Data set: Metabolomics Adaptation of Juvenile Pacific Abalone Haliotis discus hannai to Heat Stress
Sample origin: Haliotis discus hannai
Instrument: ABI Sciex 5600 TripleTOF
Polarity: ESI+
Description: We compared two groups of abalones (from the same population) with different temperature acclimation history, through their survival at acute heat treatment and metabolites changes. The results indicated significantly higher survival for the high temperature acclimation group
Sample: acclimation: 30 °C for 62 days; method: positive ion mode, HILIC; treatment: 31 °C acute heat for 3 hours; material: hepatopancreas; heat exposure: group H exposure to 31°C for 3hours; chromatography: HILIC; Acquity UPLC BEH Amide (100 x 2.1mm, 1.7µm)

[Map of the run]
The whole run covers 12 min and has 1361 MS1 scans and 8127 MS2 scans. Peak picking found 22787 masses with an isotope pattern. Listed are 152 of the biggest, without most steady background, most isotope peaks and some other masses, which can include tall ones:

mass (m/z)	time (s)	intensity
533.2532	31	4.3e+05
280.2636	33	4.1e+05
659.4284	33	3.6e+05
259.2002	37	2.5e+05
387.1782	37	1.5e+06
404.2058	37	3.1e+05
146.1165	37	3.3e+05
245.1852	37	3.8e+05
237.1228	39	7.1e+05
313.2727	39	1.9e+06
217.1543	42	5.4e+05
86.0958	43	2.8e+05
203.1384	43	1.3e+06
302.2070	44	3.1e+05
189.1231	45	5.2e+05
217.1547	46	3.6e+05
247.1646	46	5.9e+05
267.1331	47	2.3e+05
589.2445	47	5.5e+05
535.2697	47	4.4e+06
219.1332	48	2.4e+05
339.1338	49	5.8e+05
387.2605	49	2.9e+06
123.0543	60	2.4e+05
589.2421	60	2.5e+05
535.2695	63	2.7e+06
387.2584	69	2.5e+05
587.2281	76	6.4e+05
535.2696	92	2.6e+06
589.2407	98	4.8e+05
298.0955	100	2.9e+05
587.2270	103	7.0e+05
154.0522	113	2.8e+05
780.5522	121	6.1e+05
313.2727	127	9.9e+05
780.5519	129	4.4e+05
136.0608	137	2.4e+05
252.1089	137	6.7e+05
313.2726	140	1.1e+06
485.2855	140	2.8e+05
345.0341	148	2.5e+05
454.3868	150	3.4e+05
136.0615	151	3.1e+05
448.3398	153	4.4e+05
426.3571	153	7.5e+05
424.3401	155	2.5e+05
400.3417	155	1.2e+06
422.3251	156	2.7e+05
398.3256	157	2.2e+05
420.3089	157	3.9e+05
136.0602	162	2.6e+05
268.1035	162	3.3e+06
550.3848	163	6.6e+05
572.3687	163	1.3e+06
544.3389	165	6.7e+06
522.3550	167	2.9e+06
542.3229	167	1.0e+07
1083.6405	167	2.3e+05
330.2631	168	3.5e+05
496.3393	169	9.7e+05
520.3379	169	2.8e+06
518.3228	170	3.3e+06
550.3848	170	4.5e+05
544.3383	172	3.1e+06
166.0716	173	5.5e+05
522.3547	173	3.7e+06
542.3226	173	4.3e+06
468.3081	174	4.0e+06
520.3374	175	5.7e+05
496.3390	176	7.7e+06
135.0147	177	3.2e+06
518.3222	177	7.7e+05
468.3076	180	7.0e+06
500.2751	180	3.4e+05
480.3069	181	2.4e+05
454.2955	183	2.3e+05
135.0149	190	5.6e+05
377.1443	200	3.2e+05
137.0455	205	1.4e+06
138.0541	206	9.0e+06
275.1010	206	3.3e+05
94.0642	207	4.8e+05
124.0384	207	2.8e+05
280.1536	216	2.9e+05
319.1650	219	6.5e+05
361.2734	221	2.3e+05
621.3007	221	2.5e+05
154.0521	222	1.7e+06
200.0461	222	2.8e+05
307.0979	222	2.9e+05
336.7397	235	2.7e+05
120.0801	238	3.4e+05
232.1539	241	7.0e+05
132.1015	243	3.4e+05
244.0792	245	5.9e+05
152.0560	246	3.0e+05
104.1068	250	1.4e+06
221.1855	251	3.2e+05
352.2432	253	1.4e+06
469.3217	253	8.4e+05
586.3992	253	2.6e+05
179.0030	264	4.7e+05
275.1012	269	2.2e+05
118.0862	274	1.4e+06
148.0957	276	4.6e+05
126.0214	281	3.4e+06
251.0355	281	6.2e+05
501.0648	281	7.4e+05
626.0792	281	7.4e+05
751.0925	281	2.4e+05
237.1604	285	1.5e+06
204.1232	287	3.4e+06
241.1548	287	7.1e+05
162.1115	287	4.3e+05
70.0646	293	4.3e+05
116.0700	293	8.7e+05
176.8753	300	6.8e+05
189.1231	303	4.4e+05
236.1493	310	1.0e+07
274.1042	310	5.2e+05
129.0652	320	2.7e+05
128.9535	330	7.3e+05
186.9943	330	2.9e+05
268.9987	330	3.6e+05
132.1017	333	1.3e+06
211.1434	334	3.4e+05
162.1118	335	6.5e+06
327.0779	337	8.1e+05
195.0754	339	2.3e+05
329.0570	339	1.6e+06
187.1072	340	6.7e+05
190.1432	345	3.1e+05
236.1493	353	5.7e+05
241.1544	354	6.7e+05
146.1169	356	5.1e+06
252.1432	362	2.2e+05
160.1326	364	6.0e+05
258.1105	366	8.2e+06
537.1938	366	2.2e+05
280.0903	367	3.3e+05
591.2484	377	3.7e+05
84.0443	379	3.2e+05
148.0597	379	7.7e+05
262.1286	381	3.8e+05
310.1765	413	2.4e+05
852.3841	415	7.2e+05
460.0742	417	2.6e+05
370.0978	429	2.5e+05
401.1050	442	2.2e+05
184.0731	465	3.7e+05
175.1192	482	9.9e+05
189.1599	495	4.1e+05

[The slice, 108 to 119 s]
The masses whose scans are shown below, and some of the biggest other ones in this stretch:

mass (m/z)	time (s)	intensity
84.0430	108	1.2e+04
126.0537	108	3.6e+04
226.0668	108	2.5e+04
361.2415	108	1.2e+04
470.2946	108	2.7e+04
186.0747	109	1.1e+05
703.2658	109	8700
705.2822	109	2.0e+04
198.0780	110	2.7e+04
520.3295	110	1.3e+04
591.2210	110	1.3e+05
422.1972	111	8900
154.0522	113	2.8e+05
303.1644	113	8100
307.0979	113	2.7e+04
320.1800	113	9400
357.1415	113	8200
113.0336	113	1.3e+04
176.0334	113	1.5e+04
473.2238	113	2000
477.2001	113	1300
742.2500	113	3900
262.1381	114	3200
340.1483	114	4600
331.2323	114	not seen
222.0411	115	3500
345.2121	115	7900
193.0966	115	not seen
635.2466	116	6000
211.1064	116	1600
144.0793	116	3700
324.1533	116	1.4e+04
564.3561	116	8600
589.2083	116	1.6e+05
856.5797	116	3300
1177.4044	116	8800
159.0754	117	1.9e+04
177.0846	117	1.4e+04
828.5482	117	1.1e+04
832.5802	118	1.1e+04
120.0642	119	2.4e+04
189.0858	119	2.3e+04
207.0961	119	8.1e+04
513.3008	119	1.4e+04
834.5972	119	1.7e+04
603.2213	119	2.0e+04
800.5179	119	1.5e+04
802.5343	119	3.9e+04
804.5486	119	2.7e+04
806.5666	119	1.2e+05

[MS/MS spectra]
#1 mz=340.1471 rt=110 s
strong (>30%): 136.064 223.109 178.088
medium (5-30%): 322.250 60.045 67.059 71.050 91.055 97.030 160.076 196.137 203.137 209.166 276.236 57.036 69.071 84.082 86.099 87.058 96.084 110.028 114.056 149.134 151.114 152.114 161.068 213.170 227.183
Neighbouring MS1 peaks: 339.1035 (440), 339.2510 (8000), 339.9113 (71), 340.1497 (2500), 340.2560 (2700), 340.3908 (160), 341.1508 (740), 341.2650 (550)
By mass alone: 151.114 C10H15O+, 149.134 C11H17+, 91.055 C7H7+, 86.099 C5H12N+, 84.082 C5H10N+, 69.071 C5H9+, 60.045 C2H6NO+. The spectrum may be mixed.

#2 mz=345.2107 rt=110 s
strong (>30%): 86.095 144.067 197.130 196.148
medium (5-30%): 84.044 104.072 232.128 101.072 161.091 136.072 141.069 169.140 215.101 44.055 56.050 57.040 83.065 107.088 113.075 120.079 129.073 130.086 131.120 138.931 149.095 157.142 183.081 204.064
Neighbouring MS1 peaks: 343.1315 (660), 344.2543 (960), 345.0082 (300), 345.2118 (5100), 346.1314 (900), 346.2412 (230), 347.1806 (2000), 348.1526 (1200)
Tentative composition C15H29N4O5+. This spectrum alone may not be enough to confirm it.
Assigned peaks:
  m/z 56.050 C3H6N+
  m/z 84.044 C4H6NO+
  m/z 101.072 C4H9N2O+
  m/z 104.072 C4H10NO2+
  m/z 107.088 C8H11+
  m/z 131.120 C6H15N2O+
  m/z 136.072 C3H10N3O3+
  m/z 144.067 C6H10NO3+
  m/z 149.095 C5H13N2O3+
  m/z 183.081 C13H11O+
  m/z 197.130 C10H17N2O2+
  m/z 204.064 C6H10N3O5+

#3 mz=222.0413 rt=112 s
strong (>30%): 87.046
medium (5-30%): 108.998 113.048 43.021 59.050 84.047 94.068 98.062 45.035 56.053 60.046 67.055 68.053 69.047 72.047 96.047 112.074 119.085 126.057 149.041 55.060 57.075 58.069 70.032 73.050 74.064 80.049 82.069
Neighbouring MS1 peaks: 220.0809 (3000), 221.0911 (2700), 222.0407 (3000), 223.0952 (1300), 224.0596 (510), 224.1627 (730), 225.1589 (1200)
By mass alone: 126.057 C6H8NO2+, 69.047 C3H5N2+, 60.046 C2H6NO+.

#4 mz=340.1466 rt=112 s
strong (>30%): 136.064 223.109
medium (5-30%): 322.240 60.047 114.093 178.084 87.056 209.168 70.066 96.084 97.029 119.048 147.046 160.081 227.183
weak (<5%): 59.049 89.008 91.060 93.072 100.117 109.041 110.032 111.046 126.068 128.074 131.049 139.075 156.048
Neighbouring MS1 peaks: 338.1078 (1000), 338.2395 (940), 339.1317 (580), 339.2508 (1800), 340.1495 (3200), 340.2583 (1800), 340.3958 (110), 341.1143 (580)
By mass alone: 87.056 C3H7N2O+, 70.066 C4H8N+.

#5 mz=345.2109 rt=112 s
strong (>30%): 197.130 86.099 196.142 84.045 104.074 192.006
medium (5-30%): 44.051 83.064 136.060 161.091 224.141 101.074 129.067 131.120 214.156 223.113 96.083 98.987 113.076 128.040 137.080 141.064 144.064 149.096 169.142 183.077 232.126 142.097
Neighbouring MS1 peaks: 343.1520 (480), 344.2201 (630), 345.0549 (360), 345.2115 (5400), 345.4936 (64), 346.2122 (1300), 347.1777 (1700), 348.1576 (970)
Tentative composition C15H29N4O5+. This spectrum alone may not be enough to confirm it.
Assigned peaks:
  m/z 44.051 C2H6N+
  m/z 84.045 C4H6NO+
  m/z 86.099 C5H12N+
  m/z 96.083 C6H10N+
  m/z 129.067 C5H9N2O2+
  m/z 131.120 C6H15N2O+
  m/z 142.097 C6H12N3O+
  m/z 149.096 C10H13O+
  m/z 183.077 C8H11N2O3+
  m/z 197.130 C10H17N2O2+
  m/z 214.156 C10H20N3O2+
  m/z 224.141 C11H18N3O2+

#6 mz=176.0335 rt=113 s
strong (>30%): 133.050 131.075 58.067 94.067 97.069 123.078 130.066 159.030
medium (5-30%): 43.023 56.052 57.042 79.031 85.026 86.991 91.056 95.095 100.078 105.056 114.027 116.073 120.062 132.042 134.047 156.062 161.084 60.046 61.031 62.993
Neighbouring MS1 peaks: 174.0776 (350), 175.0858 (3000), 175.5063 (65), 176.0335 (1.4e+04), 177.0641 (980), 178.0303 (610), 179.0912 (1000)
No annotation.

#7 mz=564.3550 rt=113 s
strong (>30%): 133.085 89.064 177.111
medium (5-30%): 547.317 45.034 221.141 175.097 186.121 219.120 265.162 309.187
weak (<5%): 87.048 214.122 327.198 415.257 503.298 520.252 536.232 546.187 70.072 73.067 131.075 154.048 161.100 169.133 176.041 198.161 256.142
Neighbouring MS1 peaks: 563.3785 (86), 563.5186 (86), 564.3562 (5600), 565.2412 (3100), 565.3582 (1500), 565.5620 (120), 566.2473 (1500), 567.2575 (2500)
[M+NH4]+ of C24H50O13, probably dodecaethylene glycol, OCCOCCOCCOCCOCCOCCOCCOCCOCCOCCOCCOCCO.

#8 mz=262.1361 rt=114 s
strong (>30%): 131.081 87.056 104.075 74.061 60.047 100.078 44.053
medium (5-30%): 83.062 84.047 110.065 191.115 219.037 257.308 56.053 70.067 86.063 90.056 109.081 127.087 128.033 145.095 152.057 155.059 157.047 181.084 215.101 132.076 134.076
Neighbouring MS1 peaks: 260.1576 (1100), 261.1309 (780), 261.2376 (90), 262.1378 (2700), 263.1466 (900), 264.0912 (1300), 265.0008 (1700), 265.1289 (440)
By mass alone: 90.056 C3H8NO2+, 87.056 C3H7N2O+, 83.062 C4H7N2+, 74.061 C3H8NO+, 70.067 C4H8N+.

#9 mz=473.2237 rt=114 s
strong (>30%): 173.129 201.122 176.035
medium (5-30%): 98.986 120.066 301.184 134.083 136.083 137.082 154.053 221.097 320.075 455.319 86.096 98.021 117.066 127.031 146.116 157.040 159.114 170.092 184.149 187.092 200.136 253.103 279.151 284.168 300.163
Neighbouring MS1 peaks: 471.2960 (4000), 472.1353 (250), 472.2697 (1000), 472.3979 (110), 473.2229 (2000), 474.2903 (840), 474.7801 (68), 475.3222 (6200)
By mass alone: 120.066 C4H10NO3+, 86.096 C5H12N+.

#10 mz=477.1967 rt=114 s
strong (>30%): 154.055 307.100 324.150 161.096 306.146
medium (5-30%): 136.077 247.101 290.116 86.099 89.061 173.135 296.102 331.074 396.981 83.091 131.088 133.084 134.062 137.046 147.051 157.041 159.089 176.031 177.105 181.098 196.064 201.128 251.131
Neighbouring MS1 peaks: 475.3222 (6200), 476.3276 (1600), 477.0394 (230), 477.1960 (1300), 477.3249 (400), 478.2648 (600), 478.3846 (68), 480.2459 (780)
By mass alone: 89.061 C4H9O2+, 86.099 C5H12N+.

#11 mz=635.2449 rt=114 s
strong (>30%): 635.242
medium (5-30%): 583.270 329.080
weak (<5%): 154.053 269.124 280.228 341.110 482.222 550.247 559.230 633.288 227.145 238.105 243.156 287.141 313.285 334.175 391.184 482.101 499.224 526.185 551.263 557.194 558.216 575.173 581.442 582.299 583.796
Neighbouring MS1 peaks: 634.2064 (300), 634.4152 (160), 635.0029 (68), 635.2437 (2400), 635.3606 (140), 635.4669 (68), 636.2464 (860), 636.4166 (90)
Tentative formulas, best first: C37H36FN4O3S+, score 0.17.

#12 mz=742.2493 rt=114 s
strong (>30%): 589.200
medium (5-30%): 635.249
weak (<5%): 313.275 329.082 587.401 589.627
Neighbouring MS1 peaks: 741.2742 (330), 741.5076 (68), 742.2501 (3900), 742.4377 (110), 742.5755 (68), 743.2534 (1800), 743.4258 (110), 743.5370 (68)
Tentative formulas, best first: C33H44NO18+, score 0.16; C40H40NO13+, score 0.14.

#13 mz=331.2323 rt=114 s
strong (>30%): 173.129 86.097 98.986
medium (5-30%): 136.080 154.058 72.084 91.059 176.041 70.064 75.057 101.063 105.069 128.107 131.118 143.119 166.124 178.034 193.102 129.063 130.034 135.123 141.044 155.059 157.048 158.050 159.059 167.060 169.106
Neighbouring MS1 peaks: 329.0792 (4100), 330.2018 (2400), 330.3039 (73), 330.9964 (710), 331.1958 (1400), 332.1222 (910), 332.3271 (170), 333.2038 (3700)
By mass alone: 86.097 C5H12N+, 75.057 C2H7N2O+, 70.064 C4H8N+.

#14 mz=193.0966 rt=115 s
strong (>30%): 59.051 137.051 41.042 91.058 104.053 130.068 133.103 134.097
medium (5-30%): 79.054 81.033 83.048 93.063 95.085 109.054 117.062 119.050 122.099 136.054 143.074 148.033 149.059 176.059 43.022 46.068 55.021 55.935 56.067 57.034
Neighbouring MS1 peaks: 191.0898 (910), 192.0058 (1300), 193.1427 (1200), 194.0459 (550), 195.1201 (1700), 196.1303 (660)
By mass alone: 122.099 C8H12N+, 59.051 C3H7O+, 57.034 C3H5O+.

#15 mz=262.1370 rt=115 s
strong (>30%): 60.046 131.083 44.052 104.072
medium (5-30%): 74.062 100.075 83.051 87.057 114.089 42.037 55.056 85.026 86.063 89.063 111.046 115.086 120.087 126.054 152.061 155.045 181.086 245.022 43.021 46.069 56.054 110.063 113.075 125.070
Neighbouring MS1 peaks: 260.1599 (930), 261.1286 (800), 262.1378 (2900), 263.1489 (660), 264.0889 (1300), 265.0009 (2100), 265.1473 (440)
By mass alone: 115.086 C5H11N2O+, 104.072 C4H10NO2+, 87.057 C3H7N2O+, 60.046 C2H6NO+, 55.056 C4H7+.

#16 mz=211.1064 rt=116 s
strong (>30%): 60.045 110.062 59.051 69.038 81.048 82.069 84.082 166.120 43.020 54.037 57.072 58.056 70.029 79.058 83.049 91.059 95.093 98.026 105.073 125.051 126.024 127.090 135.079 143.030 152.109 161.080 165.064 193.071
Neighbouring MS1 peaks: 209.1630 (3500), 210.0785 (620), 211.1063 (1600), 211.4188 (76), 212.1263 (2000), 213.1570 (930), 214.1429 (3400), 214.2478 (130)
Tentative composition C10H15N2O3+. This spectrum alone may not be enough to confirm it. Much of the strong signal is not assigned to this ion.

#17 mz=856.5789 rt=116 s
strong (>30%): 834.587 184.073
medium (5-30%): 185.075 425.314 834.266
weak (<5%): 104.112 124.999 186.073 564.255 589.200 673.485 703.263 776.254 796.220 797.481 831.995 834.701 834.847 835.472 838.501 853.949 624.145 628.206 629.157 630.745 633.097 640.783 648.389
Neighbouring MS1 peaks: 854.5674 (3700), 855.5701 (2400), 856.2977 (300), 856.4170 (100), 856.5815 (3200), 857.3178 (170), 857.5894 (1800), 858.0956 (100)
The ion is C48H84NNaO8P+. Another ion of the same compound would help confirm this.

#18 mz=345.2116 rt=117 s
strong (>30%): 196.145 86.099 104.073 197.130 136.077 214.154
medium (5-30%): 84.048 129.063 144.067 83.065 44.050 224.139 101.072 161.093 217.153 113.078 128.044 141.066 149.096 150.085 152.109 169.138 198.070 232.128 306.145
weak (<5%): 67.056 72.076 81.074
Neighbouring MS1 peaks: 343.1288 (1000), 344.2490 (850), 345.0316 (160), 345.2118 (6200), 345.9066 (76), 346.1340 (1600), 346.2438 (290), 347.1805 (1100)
Ion C15H29N4O5+, likely [M+H]+ of C15H28N4O5; structure open. Class: Polypeptides. A better scan would help confirm this.
Assigned peaks:
  m/z 44.050 C2H6N+
  m/z 86.099 C5H12N+
  m/z 101.072 C4H9N2O+
  m/z 136.077 C8H10NO+
  m/z 141.066 C6H9N2O2+
  m/z 144.067 C6H10NO3+
  m/z 149.096 C10H13O+
  m/z 152.109 C9H14NO+
  m/z 161.093 C6H13N2O3+
  m/z 196.145 C10H18N3O+
  m/z 197.130 C10H17N2O2+

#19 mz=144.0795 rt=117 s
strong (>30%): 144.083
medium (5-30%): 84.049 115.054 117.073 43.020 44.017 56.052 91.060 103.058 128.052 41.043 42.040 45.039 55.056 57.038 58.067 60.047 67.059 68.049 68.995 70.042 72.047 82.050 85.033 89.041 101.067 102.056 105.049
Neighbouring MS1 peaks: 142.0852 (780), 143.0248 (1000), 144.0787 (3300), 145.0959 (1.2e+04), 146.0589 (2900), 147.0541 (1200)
Tentative composition C10H10N+. This spectrum alone may not be enough to confirm it.

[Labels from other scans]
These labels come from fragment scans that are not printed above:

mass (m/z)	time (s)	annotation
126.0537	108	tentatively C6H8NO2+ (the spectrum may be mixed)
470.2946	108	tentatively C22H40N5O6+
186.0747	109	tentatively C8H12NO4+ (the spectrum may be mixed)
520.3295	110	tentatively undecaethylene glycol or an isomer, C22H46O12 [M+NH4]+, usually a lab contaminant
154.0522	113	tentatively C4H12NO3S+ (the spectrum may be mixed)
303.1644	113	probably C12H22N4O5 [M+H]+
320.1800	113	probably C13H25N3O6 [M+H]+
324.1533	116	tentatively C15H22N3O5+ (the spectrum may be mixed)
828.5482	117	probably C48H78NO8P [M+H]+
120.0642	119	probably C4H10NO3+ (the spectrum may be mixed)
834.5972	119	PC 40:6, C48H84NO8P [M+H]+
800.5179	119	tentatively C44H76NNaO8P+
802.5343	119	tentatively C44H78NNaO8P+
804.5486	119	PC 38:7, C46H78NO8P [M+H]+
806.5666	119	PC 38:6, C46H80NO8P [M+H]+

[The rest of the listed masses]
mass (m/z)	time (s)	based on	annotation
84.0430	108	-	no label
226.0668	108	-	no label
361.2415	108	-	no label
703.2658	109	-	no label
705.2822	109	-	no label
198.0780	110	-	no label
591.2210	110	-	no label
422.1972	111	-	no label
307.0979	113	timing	probably [2M+H]+ of the molecule that gives 154.0522 (tentatively C4H11NO3S)
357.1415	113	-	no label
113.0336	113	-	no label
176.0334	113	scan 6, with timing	probably [M+Na]+ of the molecule that gives 154.0522 (tentatively C4H11NO3S)
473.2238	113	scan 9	no label
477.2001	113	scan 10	no label
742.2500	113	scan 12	no label
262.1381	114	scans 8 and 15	no label
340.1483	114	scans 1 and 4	no label
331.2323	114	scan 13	no label
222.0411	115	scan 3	no label
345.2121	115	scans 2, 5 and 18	probably C15H28N4O5 [M+H]+
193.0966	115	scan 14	no label
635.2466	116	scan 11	no label
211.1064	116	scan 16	tentatively C10H15N2O3+ (the spectrum may be mixed)
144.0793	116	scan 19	tentatively C10H10N+
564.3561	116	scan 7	likely dodecaethylene glycol, C24H50O13 [M+NH4]+, usually a lab contaminant
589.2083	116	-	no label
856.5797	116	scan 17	probably C48H84NNaO8P+
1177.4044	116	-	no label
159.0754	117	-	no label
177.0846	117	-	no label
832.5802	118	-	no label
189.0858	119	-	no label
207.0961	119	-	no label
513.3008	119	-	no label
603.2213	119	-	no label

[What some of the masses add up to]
- At 113 s, 3 masses probably come from one molecule, C4H11NO3S: 154.0522 [M+H]+, 176.0334 [M+Na]+ and 307.0979 [2M+H]+.